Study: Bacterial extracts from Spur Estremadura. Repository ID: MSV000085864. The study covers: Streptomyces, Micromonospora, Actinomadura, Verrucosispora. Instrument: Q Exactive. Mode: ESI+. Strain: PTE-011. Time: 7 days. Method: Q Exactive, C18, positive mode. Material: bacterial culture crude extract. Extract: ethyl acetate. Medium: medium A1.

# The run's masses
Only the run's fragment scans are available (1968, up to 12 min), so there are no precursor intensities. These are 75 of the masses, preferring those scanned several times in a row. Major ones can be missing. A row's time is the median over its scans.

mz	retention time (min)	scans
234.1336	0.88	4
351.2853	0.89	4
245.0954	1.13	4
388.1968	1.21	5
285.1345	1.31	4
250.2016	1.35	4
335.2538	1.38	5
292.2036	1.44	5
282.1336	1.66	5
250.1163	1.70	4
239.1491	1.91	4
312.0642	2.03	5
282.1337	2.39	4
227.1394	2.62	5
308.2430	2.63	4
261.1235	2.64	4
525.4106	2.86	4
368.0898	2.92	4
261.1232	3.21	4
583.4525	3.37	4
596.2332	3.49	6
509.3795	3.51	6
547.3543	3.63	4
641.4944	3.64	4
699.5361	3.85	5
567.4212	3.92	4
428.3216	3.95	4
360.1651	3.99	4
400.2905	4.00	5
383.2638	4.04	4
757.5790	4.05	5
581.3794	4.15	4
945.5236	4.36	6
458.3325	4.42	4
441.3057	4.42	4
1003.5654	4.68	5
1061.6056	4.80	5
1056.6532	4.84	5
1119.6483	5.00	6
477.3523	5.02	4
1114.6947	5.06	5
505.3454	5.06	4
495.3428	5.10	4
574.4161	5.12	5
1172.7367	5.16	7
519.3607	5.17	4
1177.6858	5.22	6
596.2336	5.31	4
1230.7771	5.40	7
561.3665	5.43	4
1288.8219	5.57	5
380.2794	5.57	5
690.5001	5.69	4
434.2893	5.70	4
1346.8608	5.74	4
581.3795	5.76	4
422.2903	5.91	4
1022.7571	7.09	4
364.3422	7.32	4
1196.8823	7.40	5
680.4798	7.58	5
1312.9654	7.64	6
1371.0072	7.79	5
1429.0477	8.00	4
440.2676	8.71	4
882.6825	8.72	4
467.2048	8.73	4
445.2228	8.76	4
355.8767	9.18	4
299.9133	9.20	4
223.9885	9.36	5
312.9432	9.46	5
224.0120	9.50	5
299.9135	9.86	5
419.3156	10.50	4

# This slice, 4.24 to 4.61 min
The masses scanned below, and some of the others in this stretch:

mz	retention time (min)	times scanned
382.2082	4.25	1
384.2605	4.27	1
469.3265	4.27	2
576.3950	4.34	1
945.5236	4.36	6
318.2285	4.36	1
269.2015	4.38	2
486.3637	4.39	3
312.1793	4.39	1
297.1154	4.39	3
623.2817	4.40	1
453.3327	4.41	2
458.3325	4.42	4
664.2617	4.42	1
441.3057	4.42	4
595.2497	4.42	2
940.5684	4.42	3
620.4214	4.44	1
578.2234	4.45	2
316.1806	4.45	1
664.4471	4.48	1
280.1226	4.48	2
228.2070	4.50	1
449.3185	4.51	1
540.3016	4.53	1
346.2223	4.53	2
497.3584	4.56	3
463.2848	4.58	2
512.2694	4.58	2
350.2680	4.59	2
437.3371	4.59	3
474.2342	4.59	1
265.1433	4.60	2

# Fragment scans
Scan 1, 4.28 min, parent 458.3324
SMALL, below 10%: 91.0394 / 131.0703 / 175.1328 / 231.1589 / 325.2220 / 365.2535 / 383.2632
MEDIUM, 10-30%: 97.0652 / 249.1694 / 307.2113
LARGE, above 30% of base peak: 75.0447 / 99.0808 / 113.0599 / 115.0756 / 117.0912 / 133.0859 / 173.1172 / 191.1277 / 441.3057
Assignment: C21H48NO9+; most likely C21H44O9 as [M+NH4]+. No structure assigned.
Peaks:
75.0447 = C3H7O2+
91.0394 = C3H7O3+
97.0652 = C6H9O+
99.0808 = C6H11O+
113.0599 = C6H9O2+
115.0756 = C6H11O2+
117.0912 = C6H13O2+
133.0859 = C6H13O3+
173.1172 = C9H17O3+
175.1328 = C9H19O3+
191.1277 = C9H19O4+
231.1589 = C12H23O4+
249.1694 = C12H25O5+
325.2220 = C15H33O7+
365.2535 = C18H37O7+
441.3057 = C21H45O9+ (NH3 lost)

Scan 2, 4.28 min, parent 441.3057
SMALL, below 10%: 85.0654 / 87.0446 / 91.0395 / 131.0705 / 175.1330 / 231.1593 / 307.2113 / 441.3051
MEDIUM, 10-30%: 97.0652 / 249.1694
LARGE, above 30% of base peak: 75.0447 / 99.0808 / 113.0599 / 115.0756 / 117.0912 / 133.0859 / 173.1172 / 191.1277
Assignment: Comes out with scan 1, and together they fit one molecule, C21H44O9, as [M+NH4]+ there and [M+H]+ here. That would make the ion C21H45O9+.
Peaks:
75.0447 = C3H7O2+
85.0654 = C5H9O+
91.0395 = C3H7O3+
97.0652 = C6H9O+
99.0808 = C6H11O+
113.0599 = C6H9O2+
115.0756 = C6H11O2+
117.0912 = C6H13O2+
131.0705 = C6H11O3+
133.0859 = C6H13O3+
173.1172 = C9H17O3+
175.1330 = C9H19O3+
191.1277 = C9H19O4+
231.1593 = C12H23O4+
249.1694 = C12H25O5+
307.2113 = C15H31O6+
441.3051 = C21H45O9+ (precursor)

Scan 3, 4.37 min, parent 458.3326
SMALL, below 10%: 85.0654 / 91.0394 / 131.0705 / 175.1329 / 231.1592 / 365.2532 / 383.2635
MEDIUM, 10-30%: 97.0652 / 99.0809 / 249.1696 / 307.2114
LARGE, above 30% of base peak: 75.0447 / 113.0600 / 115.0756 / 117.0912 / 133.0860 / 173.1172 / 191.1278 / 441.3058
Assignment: C21H48NO9+; most likely C21H44O9 as [M+NH4]+. No structure assigned.
Peaks:
75.0447 = C3H7O2+
91.0394 = C3H7O3+
97.0652 = C6H9O+
99.0809 = C6H11O+
113.0600 = C6H9O2+
115.0756 = C6H11O2+
117.0912 = C6H13O2+
133.0860 = C6H13O3+
173.1172 = C9H17O3+
175.1329 = C9H19O3+
191.1278 = C9H19O4+
231.1592 = C12H23O4+
249.1696 = C12H25O5+
365.2532 = C18H37O7+
383.2635 = C18H39O8+ (C3H9NO lost)
441.3058 = C21H45O9+ (NH3 lost)

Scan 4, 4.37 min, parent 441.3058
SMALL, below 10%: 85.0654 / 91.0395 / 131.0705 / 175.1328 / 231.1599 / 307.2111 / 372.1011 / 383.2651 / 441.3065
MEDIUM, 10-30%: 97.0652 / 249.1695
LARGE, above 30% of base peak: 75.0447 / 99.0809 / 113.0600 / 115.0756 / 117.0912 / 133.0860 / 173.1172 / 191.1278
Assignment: Elutes with scan 1, and the two masses fit one molecule, C21H44O9, as [M+NH4]+ there and [M+H]+ here. The ion is then C21H45O9+.
Peaks:
75.0447 = C3H7O2+
85.0654 = C5H9O+
91.0395 = C3H7O3+
97.0652 = C6H9O+
99.0809 = C6H11O+
113.0600 = C6H9O2+
115.0756 = C6H11O2+
117.0912 = C6H13O2+
133.0860 = C6H13O3+
173.1172 = C9H17O3+
175.1328 = C9H19O3+
191.1278 = C9H19O4+
231.1599 = C12H23O4+
249.1695 = C12H25O5+
307.2111 = C15H31O6+
383.2651 = C18H39O8+ (C3H6O lost)
441.3065 = C21H45O9+ (precursor)

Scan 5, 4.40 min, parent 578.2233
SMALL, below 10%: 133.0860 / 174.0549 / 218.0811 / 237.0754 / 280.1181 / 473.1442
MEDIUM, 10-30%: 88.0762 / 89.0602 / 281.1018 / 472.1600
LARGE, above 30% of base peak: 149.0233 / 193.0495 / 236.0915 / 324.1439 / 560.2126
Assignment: Ion formula C28H36NO12+; adduct and structure open. Likely class: Benzene and substituted derivatives.
Peaks:
88.0762 = C4H10NO+
89.0602 = C4H9O2+
133.0860 = C6H13O3+
149.0233 = C8H5O3+
174.0549 = C10H8NO2+
193.0495 = C10H9O4+
218.0811 = C12H12NO3+
236.0915 = C12H14NO4+
237.0754 = C12H13O5+
280.1181 = C14H18NO5+
281.1018 = C14H17O6+
324.1439 = C16H22NO6+
472.1600 = C24H26NO9+
560.2126 = C28H34NO11+ (H2O lost)

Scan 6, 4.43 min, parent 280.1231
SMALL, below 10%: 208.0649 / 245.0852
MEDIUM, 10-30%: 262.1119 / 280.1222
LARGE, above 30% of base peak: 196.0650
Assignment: C12H18N5OS+; most likely C12H17N5OS as [M+H]+. No structure assigned.
Peaks:
196.0650 = C7H10N5S+ (C5H8O lost)
245.0852 = C12H13N4S+ (H2O + NH3 lost)
262.1119 = C12H16N5S+ (H2O lost)
280.1222 = C12H18N5OS+ (precursor)
Structure candidates for C12H17N5OS [M+H]+, most likely first:
CSc1nc(NCC=C(C)CO)c2c(ncn2C)n1 0.19
CSc1nc(NCC=C(C)CO)c2ncn(C)c2n1 (in silico) 0.06
CSc1nc(N(C)CC=C(C)CO)c2[nH]cnc2n1 (in silico) 0.04
none of these 0.71

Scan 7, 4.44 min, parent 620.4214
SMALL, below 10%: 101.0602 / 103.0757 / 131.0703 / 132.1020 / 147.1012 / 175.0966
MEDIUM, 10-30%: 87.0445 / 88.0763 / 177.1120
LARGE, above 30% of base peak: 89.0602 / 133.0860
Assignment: C28H62NO13+; most likely C28H58O13 as [M+NH4]+. No structure assigned. Likely class: Organooxygen compounds.
Peaks:
87.0445 = C4H7O2+
89.0602 = C4H9O2+
103.0757 = C5H11O2+
131.0703 = C6H11O3+
133.0860 = C6H13O3+
147.1012 = C7H15O3+
177.1120 = C8H17O4+

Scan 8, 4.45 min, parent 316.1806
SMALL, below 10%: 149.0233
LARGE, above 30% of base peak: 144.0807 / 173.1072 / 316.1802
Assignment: Ion formula C21H22N3+; adduct and structure open. Likely class: Quinolines and derivatives.
Peaks:
144.0807 = C10H10N+
173.1072 = C11H13N2+
316.1802 = C21H22N3+ (precursor)

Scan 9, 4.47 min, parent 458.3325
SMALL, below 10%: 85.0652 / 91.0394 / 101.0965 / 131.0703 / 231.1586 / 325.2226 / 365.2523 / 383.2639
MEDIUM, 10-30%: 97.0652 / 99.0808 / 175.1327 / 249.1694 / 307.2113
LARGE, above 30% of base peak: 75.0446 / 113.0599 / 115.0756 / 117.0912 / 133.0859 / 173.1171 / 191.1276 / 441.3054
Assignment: C21H48NO9+; most likely C21H44O9 as [M+NH4]+. No structure assigned.
Peaks:
75.0446 = C3H7O2+
91.0394 = C3H7O3+
97.0652 = C6H9O+
99.0808 = C6H11O+
113.0599 = C6H9O2+
115.0756 = C6H11O2+
117.0912 = C6H13O2+
131.0703 = C6H11O3+
133.0859 = C6H13O3+
173.1171 = C9H17O3+
175.1327 = C9H19O3+
191.1276 = C9H19O4+
249.1694 = C12H25O5+
383.2639 = C18H39O8+ (C3H9NO lost)
441.3054 = C21H45O9+ (NH3 lost)

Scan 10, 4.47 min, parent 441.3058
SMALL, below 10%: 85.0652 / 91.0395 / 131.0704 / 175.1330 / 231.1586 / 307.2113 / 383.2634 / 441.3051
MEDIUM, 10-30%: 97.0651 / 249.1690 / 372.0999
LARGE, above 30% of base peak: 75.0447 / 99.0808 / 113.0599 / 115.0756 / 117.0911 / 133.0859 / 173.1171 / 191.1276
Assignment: Elutes with scan 1, and together they fit one molecule, C21H44O9, as [M+NH4]+ there and [M+H]+ here. So this ion is probably C21H45O9+.
Peaks:
75.0447 = C3H7O2+
85.0652 = C5H9O+
91.0395 = C3H7O3+
97.0651 = C6H9O+
99.0808 = C6H11O+
113.0599 = C6H9O2+
115.0756 = C6H11O2+
117.0911 = C6H13O2+
131.0704 = C6H11O3+
133.0859 = C6H13O3+
173.1171 = C9H17O3+
175.1330 = C9H19O3+
191.1276 = C9H19O4+
307.2113 = C15H31O6+
383.2634 = C18H39O8+ (C3H6O lost)
441.3051 = C21H45O9+ (precursor)

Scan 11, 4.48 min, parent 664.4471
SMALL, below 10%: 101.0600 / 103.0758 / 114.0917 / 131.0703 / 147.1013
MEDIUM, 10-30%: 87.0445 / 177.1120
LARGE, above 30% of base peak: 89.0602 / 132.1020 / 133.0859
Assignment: Ion formula C30H66NO14+; adduct and structure open.
Peaks:
87.0445 = C4H7O2+
89.0602 = C4H9O2+
103.0758 = C5H11O2+
131.0703 = C6H11O3+
133.0859 = C6H13O3+
177.1120 = C8H17O4+

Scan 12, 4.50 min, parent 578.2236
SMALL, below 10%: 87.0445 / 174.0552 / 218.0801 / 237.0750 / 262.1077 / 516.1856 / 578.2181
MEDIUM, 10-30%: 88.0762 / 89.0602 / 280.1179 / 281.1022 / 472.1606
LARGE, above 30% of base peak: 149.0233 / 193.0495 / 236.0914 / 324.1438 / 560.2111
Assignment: C28H36NO12+; most likely C28H35NO12 as [M+H]+. No structure assigned.
Peaks:
88.0762 = C4H10NO+
89.0602 = C4H9O2+
149.0233 = C8H5O3+
174.0552 = C10H8NO2+
193.0495 = C10H9O4+
236.0914 = C12H14NO4+
262.1077 = C14H16NO4+
280.1179 = C14H18NO5+
281.1022 = C14H17O6+
324.1438 = C16H22NO6+
472.1606 = C24H26NO9+
578.2181 = C28H36NO12+ (precursor)

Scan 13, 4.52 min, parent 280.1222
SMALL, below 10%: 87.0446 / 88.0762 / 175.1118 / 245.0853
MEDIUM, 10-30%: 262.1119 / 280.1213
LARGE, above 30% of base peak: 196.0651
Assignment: C12H18N5OS+; most likely C12H17N5OS as [M+H]+. No structure assigned.
Peaks:
88.0762 = C4H10NO+
196.0651 = C7H10N5S+ (C5H8O lost)
245.0853 = C12H13N4S+ (H2O + NH3 lost)
262.1119 = C12H16N5S+ (H2O lost)
280.1213 = C12H18N5OS+ (precursor)
Structure candidates for C12H17N5OS [M+H]+, most likely first:
CSc1nc(NCC=C(C)CO)c2c(ncn2C)n1 0.19
CSc1nc(NCC=C(C)CO)c2ncn(C)c2n1 (in silico) 0.06
CSc1nc(N(C)CC=C(C)CO)c2[nH]cnc2n1 (in silico) 0.04
none of these 0.71

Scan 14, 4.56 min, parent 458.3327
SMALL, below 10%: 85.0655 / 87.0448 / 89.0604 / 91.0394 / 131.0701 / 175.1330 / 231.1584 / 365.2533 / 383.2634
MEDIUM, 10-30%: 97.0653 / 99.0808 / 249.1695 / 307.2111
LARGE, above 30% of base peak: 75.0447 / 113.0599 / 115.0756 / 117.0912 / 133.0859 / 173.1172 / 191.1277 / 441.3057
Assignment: C21H48NO9+; most likely C21H44O9 as [M+NH4]+. No structure assigned.
Peaks:
75.0447 = C3H7O2+
91.0394 = C3H7O3+
97.0653 = C6H9O+
99.0808 = C6H11O+
113.0599 = C6H9O2+
115.0756 = C6H11O2+
117.0912 = C6H13O2+
131.0701 = C6H11O3+
133.0859 = C6H13O3+
173.1172 = C9H17O3+
175.1330 = C9H19O3+
191.1277 = C9H19O4+
249.1695 = C12H25O5+
365.2533 = C18H37O7+
383.2634 = C18H39O8+ (C3H9NO lost)
441.3057 = C21H45O9+ (NH3 lost)

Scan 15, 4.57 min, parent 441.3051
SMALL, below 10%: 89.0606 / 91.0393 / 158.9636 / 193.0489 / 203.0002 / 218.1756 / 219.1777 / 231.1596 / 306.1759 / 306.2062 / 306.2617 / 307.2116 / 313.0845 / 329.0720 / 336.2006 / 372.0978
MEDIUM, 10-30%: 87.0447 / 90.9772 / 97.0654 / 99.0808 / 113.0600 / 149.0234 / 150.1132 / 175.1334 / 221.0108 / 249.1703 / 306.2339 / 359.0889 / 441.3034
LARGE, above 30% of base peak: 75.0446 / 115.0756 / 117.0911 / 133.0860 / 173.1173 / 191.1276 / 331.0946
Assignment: This mass peaks at the same time as that of scan 1, and the two masses fit one molecule, C21H44O9, as [M+NH4]+ there and [M+H]+ here. That would make the ion C21H45O9+.
Peaks:
75.0446 = C3H7O2+
87.0447 = C4H7O2+
89.0606 = C4H9O2+
91.0393 = C3H7O3+
97.0654 = C6H9O+
99.0808 = C6H11O+
113.0600 = C6H9O2+
115.0756 = C6H11O2+
117.0911 = C6H13O2+
133.0860 = C6H13O3+
149.0234 = C8H5O3+
173.1173 = C9H17O3+
175.1334 = C9H19O3+
191.1276 = C9H19O4+
231.1596 = C12H23O4+
249.1703 = C12H25O5+
307.2116 = C15H31O6+
441.3034 = C21H45O9+ (precursor)

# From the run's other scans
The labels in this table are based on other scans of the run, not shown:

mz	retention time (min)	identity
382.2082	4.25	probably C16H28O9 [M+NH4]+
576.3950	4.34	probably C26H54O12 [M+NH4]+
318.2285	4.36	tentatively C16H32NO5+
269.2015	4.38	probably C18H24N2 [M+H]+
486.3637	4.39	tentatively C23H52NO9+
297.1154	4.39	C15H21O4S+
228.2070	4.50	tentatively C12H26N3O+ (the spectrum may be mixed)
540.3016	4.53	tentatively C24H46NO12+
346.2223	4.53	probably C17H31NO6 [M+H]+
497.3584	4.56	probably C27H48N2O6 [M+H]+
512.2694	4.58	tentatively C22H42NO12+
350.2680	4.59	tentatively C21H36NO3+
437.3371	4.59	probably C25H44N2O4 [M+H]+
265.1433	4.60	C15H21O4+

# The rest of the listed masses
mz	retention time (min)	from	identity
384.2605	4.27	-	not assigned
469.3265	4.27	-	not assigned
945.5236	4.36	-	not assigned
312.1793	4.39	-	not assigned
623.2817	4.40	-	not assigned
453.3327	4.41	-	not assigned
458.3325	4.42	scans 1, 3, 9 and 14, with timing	probably [M+NH4]+ of the molecule that gives 441.3057 (C21H44O9)
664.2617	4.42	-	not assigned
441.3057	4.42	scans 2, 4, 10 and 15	probably C21H44O9 [M+H]+
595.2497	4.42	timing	probably [M+NH4]+ of the molecule that gives 578.2234 (C28H35NO12)
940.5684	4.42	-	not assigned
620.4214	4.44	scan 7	probably C28H58O13 [M+NH4]+
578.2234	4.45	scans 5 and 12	probably C28H35NO12 [M+H]+
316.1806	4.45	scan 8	C21H22N3+
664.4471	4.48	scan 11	C30H66NO14+
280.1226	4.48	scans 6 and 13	probably C12H17N5OS [M+H]+
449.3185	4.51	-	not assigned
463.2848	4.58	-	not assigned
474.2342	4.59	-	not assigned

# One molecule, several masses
- At 4.42 min, 2 masses probably come from one molecule, C21H44O9: 441.3057 [M+H]+ and 458.3325 [M+NH4]+.
- At 4.45 min, 2 masses probably come from one molecule, C28H35NO12: 578.2234 [M+H]+ and 595.2497 [M+NH4]+.